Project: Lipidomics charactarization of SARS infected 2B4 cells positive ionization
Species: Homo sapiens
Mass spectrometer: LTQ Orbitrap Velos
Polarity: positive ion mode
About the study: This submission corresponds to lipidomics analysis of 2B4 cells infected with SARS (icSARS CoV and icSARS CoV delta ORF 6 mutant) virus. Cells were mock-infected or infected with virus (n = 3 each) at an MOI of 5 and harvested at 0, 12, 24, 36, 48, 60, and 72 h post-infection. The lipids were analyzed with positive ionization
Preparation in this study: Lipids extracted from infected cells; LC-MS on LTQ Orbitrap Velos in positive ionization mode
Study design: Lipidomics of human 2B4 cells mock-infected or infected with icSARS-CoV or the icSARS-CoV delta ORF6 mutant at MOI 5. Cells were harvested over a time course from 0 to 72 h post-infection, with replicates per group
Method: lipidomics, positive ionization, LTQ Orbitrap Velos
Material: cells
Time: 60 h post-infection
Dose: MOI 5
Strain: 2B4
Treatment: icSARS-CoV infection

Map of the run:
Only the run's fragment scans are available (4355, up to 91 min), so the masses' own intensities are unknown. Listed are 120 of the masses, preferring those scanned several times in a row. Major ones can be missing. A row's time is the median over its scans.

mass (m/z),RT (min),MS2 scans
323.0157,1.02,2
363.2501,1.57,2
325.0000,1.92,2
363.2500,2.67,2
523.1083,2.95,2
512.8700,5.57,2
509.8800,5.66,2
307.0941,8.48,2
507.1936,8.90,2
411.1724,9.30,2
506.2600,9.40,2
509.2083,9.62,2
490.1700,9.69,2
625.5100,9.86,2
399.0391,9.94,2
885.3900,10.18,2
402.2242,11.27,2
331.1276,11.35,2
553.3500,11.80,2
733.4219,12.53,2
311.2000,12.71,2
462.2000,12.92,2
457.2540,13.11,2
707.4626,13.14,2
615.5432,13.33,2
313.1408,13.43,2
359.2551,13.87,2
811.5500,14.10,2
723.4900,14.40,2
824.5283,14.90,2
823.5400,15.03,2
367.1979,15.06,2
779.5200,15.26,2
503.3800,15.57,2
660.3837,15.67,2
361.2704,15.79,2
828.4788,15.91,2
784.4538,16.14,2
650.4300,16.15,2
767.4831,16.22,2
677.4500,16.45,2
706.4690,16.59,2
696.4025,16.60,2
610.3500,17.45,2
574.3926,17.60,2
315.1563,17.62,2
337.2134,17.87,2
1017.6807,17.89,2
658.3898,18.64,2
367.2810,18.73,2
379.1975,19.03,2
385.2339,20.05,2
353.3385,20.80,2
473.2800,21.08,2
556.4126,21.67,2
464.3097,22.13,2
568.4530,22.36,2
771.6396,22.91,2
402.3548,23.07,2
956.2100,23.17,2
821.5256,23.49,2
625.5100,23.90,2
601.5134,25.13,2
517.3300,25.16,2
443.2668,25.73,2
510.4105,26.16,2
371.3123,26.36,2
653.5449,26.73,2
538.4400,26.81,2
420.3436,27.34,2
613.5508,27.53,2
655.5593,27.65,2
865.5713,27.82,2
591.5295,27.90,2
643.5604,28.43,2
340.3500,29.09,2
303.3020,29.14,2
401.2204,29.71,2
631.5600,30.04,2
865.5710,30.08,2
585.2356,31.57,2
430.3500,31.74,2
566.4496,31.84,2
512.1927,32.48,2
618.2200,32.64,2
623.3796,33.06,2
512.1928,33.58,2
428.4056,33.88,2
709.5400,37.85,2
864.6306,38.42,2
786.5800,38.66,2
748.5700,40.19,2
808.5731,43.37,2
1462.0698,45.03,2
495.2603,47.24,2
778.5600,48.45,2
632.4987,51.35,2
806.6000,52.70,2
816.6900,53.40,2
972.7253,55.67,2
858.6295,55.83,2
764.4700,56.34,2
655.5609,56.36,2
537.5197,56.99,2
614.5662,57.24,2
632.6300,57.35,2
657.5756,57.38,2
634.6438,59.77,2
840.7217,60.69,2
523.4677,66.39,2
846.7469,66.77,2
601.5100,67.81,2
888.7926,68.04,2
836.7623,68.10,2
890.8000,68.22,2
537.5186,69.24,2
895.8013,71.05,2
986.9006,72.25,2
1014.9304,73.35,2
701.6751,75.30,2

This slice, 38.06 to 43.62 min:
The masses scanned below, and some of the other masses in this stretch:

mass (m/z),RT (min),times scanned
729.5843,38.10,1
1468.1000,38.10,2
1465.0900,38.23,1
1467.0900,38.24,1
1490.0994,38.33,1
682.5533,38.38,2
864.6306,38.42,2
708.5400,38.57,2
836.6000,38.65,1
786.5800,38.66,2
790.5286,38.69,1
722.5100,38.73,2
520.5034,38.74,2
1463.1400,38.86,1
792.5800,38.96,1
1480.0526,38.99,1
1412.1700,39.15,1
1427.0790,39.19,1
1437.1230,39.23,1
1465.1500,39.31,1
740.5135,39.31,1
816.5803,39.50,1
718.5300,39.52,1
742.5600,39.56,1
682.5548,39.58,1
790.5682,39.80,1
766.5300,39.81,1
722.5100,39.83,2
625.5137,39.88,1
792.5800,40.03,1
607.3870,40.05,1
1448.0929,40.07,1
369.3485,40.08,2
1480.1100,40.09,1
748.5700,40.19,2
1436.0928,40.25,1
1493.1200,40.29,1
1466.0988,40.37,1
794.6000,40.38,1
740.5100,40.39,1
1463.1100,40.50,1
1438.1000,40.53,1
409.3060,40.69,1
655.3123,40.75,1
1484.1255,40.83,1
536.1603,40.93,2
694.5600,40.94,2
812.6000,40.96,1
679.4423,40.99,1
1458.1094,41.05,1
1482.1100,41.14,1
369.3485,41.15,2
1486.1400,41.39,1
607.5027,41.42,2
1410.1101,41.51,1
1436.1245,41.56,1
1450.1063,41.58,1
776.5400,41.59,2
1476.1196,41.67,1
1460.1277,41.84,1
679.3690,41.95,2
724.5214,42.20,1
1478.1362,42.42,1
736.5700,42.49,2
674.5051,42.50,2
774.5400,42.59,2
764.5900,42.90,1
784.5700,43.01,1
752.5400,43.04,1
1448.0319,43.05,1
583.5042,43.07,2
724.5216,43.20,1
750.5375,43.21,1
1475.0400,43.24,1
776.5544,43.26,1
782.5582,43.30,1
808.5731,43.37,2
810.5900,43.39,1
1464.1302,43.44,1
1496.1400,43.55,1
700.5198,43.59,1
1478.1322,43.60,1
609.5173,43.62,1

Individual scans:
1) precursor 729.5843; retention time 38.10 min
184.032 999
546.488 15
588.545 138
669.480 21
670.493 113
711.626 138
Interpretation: Best ion formula, uncertain: C41H82N2O6P+. This scan alone may not settle the call.

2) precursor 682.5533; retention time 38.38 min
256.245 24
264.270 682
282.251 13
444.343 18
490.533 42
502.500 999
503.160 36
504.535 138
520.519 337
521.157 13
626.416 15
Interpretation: Likely inorganic or metal-containing ion. (p = 0.80)

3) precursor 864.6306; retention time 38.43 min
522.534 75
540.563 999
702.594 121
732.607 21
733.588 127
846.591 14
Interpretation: Ion formula C46H90NO13+; adduct and structure open. This scan alone may not settle the call.

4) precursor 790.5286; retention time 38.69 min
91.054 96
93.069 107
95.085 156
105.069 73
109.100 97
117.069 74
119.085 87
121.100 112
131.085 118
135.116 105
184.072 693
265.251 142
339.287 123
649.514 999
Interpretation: Ion formula C45H77NO8P+; adduct and structure open. (p = 1.00). Class: Glycerophospholipids.
Peak assignments:
- 91.054 = C7H7+
- 93.069 = C7H9+
- 95.085 = C7H11+
- 105.069 = C8H9+
- 109.100 = C8H13+
- 117.069 = C9H9+
- 119.085 = C9H11+
- 121.100 = C9H13+
- 131.085 = C10H11+
- 135.116 = C10H15+
- 184.072 = C5H15NO4P+
- 265.251 = C18H33O+
- 339.287 = C21H39O3+
- 649.514 = C43H69O4+

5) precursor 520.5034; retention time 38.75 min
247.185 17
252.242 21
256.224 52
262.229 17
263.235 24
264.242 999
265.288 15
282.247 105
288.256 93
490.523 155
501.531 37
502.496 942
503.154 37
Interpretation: Likely the lipid Cer 34:1;O2 (C34H67NO3, [M+H-H2O]+). This scan alone may not settle the call. (p = 0.71).
Peak assignments:
- 256.224 = C15H30NO2+
- 502.496 = C34H64NO+ loss of H2O

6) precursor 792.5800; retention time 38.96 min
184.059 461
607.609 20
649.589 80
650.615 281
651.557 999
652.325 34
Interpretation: Best ion formula, uncertain: C46H83NO7P+. This scan alone may not settle the call. (p = 0.69).
Peak assignments:
- 184.059 = C8H10NO4+
- 649.589 = C45H77O2+

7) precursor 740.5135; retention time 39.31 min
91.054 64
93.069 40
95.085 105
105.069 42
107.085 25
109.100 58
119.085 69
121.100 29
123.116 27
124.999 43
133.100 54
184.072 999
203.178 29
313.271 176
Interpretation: Ion formula C41H75NO8P+; adduct and structure open. (p = 1.00). Class: Glycerophospholipids.
Peak assignments:
- 91.054 = C7H7+
- 93.069 = C7H9+
- 95.085 = C7H11+
- 105.069 = C8H9+
- 109.100 = C8H13+
- 119.085 = C9H11+
- 124.999 = C2H6O4P+
- 133.100 = C10H13+
- 184.072 = C5H15NO4P+
- 313.271 = C19H37O3+

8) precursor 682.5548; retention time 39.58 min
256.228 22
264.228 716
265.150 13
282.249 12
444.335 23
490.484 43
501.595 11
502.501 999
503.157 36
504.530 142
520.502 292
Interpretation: Likely inorganic or metal-containing ion. (p = 0.80)

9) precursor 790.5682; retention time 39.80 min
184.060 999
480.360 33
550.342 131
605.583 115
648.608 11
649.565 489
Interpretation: Best ion formula, uncertain: C46H81NO7P+. This scan alone may not settle the call. (p = 0.84).
Peak assignments:
- 184.060 = C8H10NO4+
- 605.583 = C40H77O3+
- 649.565 = C41H78O3P+

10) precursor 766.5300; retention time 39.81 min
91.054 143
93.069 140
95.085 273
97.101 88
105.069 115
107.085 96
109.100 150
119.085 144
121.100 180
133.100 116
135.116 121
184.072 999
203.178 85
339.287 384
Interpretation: Ion formula C43H77NO8P+; adduct and structure open. (p = 0.99). Class: Glycerophospholipids.
Peak assignments:
- 91.054 = C7H7+
- 93.069 = C7H9+
- 95.085 = C7H11+
- 97.101 = C7H13+
- 105.069 = C8H9+
- 107.085 = C8H11+
- 109.100 = C8H13+
- 119.085 = C9H11+
- 121.100 = C9H13+
- 133.100 = C10H13+
- 135.116 = C10H15+
- 184.072 = C5H15NO4P+
- 203.178 = C15H23+
- 339.287 = C21H39O3+

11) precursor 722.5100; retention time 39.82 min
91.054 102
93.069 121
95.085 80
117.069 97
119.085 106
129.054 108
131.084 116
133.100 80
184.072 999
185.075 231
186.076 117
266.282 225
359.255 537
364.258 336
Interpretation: Ion formula C41H73NO7P+; adduct and structure open. (p = 1.00).
Peak assignments:
- 91.054 = C7H7+
- 93.069 = C7H9+
- 95.085 = C7H11+
- 117.069 = C9H9+
- 119.085 = C9H11+
- 129.054 = C6H9O3+
- 131.084 = C10H11+
- 133.100 = C10H13+
- 184.072 = C5H15NO4P+
- 266.282 = C18H36N+
- 359.255 = C23H35O3+
- 364.258 = C18H39NO4P+

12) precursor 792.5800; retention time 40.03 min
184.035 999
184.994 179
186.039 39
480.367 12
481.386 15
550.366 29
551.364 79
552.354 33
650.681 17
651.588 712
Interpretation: Best ion formula, uncertain: C46H83NO7P+. This scan alone may not settle the call. (p = 0.60).
Peak assignments:
- 184.035 = C4H11NO5P+

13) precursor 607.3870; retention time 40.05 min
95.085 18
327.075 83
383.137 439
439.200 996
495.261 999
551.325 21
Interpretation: Likely formula C38H55O4P ([M+H]+, ion C38H56O4P+). (p = 0.87). Class: Organic phosphoric acids and derivatives.
Peak assignments:
- 327.075 = C18H16O4P+
- 383.137 = C22H24O4P+
- 439.200 = C26H32O4P+
- 495.261 = C30H40O4P+
Structure candidates for C38H55O4P [M+H]+, most likely first:
- CC(C)(C)c1ccc(OP(=O)(Oc2ccc(C(C)(C)C)cc2C(C)(C)C)Oc2ccc(C(C)(C)C)cc2C(C)(C)C)cc1 (in silico): 0.16
- (2-tert-butylphenyl) bis(2,4-ditert-butylphenyl) phosphate, CC(C)(C)c1ccc(OP(=O)(Oc2ccccc2C(C)(C)C)Oc2ccc(C(C)(C)C)cc2C(C)(C)C)c(C(C)(C)C)c1: 0.04
- something else: 0.80

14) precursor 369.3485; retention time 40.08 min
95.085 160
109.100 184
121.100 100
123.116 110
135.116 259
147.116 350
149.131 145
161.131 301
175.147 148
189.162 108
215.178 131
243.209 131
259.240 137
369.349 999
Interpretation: Ion formula C27H45+; adduct and structure open. (p = 1.00).
Peak assignments:
- 95.085 = C7H11+
- 109.100 = C8H13+
- 121.100 = C9H13+
- 123.116 = C9H15+
- 135.116 = C10H15+
- 147.116 = C11H15+
- 149.131 = C11H17+
- 161.131 = C12H17+
- 175.147 = C13H19+
- 189.162 = C14H21+
- 215.178 = C16H23+
- 243.209 = C18H27+
- 259.240 = C19H31+
- 369.349 = C27H45+ (precursor)

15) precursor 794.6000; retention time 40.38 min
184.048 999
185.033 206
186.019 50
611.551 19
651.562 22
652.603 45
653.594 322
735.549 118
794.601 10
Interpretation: Likely formula C46H84NO7P ([M+H]+, ion C46H85NO7P+). This scan alone may not settle the call. (p = 0.72).
Peak assignments:
- 653.594 = C41H82O3P+
- 735.549 = C43H78NO6P+•
- 794.601 = C46H85NO7P+ (precursor)

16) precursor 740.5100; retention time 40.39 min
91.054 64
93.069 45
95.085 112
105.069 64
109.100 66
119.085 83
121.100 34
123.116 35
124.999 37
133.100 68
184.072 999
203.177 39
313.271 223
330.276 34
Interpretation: Fragments with one fitting formula: 133.100 C10H13+, 119.085 C9H11+, 109.100 C8H13+, 105.069 C8H9+, 95.085 C7H11+, 91.054 C7H7+. No formula scored well. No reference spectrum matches.

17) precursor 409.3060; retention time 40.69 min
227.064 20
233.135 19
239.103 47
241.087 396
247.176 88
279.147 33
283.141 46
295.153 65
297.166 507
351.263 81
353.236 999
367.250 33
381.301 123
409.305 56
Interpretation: Best ion formula, uncertain: C28H41O2+. This scan alone may not settle the call. Much of the strong signal is not assigned to this ion.

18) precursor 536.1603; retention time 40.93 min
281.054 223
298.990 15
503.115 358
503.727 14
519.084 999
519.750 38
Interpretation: Likely siloxane background ion. This scan alone may not settle the call. (p = 0.93)

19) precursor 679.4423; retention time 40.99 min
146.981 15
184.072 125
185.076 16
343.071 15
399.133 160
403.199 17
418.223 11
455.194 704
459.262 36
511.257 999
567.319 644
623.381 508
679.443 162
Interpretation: Likely formula C42H63O5P ([M+H]+, ion C42H64O5P+). (p = 0.81).
Peak assignments:
- 399.133 = C22H24O5P+
- 455.194 = C26H32O5P+
- 511.257 = C30H40O5P+
- 567.319 = C34H48O5P+
- 623.381 = C38H56O5P+ loss of C4H8
- 679.443 = C42H64O5P+ (precursor)

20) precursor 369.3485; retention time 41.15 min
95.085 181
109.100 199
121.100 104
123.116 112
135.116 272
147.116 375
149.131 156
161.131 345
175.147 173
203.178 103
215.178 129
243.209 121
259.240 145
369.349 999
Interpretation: Ion formula C27H45+; adduct and structure open. (p = 1.00). Class: Steroids and steroid derivatives.
Peak assignments:
- 95.085 = C7H11+
- 109.100 = C8H13+
- 121.100 = C9H13+
- 123.116 = C9H15+
- 135.116 = C10H15+
- 147.116 = C11H15+
- 149.131 = C11H17+
- 161.131 = C12H17+
- 175.147 = C13H19+
- 203.178 = C15H23+
- 215.178 = C16H23+
- 243.209 = C18H27+
- 259.240 = C19H31+
- 369.349 = C27H45+ (precursor)

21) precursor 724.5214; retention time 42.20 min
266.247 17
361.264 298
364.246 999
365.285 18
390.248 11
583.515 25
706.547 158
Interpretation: Ion formula C41H75NO7P+; adduct and structure open. (p = 0.95). Class: Glycerophospholipids. This scan alone may not settle the call.
Peak assignments:
- 364.246 = C21H34NO4+

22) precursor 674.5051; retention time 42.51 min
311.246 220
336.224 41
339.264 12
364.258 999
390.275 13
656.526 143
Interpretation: Tentatively the lipid PE 32:0 (C37H74NO8P, [M+H-H2O]+). (p = 0.55).
Peak assignments:
- 364.258 = C18H39NO4P+

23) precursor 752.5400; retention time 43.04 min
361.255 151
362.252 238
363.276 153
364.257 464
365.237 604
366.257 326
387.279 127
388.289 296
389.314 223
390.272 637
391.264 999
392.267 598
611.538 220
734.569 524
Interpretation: Best ion formula, uncertain: C43H77NO7P+. The selected precursor is its M+2 isotope peak.

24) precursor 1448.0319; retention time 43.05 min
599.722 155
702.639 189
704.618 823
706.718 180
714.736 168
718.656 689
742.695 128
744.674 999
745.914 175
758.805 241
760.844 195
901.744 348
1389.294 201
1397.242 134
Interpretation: Best ion formula, uncertain: C82H149N2O14P2+. This ion alone may not settle the call. Much of the strong signal is not assigned to this ion.

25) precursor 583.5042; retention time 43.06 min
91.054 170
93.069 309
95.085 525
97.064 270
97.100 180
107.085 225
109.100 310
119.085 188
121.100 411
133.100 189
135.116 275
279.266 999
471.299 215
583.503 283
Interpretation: Best ion formula, uncertain: C39H67O3+. (p = 0.51).
Peak assignments:
- 91.054 = C7H7+
- 93.069 = C7H9+
- 95.085 = C7H11+
- 97.064 = C6H9O+
- 97.100 = C7H13+
- 107.085 = C8H11+
- 109.100 = C8H13+
- 119.085 = C9H11+
- 121.100 = C9H13+
- 133.100 = C10H13+
- 135.116 = C10H15+
- 279.266 = C19H35O+
- 583.503 = C39H67O3+ (precursor)

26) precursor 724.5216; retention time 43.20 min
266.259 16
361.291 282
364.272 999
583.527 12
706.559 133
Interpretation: Best ion formula, uncertain: C41H75NO7P+. This scan alone may not settle the call. (p = 0.82)

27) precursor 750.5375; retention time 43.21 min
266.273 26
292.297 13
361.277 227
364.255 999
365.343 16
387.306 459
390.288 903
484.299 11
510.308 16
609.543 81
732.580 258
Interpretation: Ion formula C43H77NO7P+; adduct and structure open. This scan alone may not settle the call.

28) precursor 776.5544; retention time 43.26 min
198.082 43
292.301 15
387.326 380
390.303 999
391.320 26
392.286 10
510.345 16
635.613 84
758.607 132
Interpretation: Best ion formula, uncertain: C45H79NO7P+. This scan alone may not settle the call. (p = 0.79)

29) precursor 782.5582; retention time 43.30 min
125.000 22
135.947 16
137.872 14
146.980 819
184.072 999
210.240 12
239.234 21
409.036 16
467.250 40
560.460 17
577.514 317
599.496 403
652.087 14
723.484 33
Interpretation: Ion formula C42H82NNaO8P+; adduct and structure open. (p = 0.97).
Peak assignments:
- 146.980 = C2H5NaO4P+
- 467.250 = C23H41NaO6P+

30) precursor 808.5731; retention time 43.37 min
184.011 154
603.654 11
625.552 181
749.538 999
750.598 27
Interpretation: Best ion formula, uncertain: C44H84NNaO8P+. This scan alone may not settle the call. (p = 0.60).
Peak assignments:
- 625.552 = C42H73O3+
- 749.538 = C42H79NaO7P+ loss of C2H5NO

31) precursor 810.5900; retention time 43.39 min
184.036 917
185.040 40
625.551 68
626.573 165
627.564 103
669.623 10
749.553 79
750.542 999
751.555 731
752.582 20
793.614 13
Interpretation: Best ion formula, uncertain: C46H85NO8P+. This scan alone may not settle the call. (p = 0.77).
Peak assignments:
- 184.036 = C4H11NO5P+
- 625.551 = C42H73O3+
- 627.564 = C42H75O3+
- 751.555 = C44H80O7P+ loss of C2H5NO

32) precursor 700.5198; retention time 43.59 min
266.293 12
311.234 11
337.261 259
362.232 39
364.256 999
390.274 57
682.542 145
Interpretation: Best ion formula, uncertain: C39H75NO7P+. This scan alone may not settle the call. Much of the strong signal is not assigned to this ion.

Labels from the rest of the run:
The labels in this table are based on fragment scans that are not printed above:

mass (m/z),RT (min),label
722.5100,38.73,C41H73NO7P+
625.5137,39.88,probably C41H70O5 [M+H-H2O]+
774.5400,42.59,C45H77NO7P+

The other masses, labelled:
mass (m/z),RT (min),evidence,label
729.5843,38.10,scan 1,tentatively C41H82N2O6P+
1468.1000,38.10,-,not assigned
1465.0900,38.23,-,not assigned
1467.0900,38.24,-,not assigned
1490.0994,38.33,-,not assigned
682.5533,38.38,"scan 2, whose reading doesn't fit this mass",not assigned
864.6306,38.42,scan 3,probably C46H90NO13+
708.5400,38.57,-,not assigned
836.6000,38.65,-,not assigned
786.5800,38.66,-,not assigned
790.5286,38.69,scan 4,C45H77NO8P+
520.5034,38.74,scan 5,"likely Cer 34:1;O2, C34H67NO3 [M+H-H2O]+"
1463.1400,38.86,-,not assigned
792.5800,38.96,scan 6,tentatively C46H83NO7P+
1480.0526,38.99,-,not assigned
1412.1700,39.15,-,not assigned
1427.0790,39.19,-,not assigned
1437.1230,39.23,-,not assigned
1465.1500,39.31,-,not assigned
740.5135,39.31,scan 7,C41H75NO8P+
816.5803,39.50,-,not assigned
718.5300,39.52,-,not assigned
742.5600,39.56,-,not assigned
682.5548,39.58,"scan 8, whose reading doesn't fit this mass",not assigned
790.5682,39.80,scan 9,tentatively C46H81NO7P+
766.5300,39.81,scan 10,C43H77NO8P+
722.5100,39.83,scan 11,C41H73NO7P+
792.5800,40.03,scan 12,tentatively C46H83NO7P+
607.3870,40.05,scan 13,probably C38H55O4P [M+H]+
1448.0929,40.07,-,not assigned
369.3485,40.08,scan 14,C27H45+
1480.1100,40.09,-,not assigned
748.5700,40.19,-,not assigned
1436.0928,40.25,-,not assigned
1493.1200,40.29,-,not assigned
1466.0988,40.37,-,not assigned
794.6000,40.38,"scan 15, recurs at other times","probably C46H84NO7P [M+H]+ (perhaps background, or a peak's tail)"
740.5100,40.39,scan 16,not assigned
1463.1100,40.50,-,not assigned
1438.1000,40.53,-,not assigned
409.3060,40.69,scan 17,tentatively C28H41O2+ (the spectrum may be mixed)
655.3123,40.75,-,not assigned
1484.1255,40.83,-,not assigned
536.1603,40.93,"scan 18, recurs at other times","probably a siloxane background ion (perhaps background, or a peak's tail)"
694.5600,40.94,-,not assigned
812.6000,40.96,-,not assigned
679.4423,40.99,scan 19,probably C42H63O5P [M+H]+
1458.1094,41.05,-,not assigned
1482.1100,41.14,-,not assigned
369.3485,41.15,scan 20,C27H45+
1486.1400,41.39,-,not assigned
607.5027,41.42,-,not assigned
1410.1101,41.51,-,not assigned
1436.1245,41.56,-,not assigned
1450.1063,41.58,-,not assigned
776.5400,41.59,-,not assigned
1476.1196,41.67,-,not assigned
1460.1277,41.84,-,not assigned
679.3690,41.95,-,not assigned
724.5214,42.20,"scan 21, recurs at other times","probably C41H75NO7P+ (perhaps background, or a peak's tail)"
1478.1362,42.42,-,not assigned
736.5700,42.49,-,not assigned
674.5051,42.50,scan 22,"tentatively PE 32:0, C37H74NO8P [M+H-H2O]+"
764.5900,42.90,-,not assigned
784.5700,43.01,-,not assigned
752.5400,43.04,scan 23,perhaps an isotope peak of C43H77NO7P+
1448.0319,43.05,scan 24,tentatively C82H149N2O14P2+ (the spectrum may be mixed)
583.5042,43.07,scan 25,tentatively C39H67O3+
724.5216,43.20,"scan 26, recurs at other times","tentatively C41H75NO7P+ (perhaps background, or a peak's tail)"
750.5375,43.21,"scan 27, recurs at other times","probably C43H77NO7P+ (perhaps background, or a peak's tail)"
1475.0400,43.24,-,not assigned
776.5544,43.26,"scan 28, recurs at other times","tentatively C45H79NO7P+ (perhaps background, or a peak's tail)"
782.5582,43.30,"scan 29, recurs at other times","C42H82NNaO8P+ (perhaps background, or a peak's tail)"
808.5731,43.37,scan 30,tentatively C44H84NNaO8P+
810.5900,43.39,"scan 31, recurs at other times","tentatively C46H85NO8P+ (perhaps background, or a peak's tail)"
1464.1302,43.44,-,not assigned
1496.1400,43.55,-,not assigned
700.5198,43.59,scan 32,tentatively C39H75NO7P+ (the spectrum may be mixed)
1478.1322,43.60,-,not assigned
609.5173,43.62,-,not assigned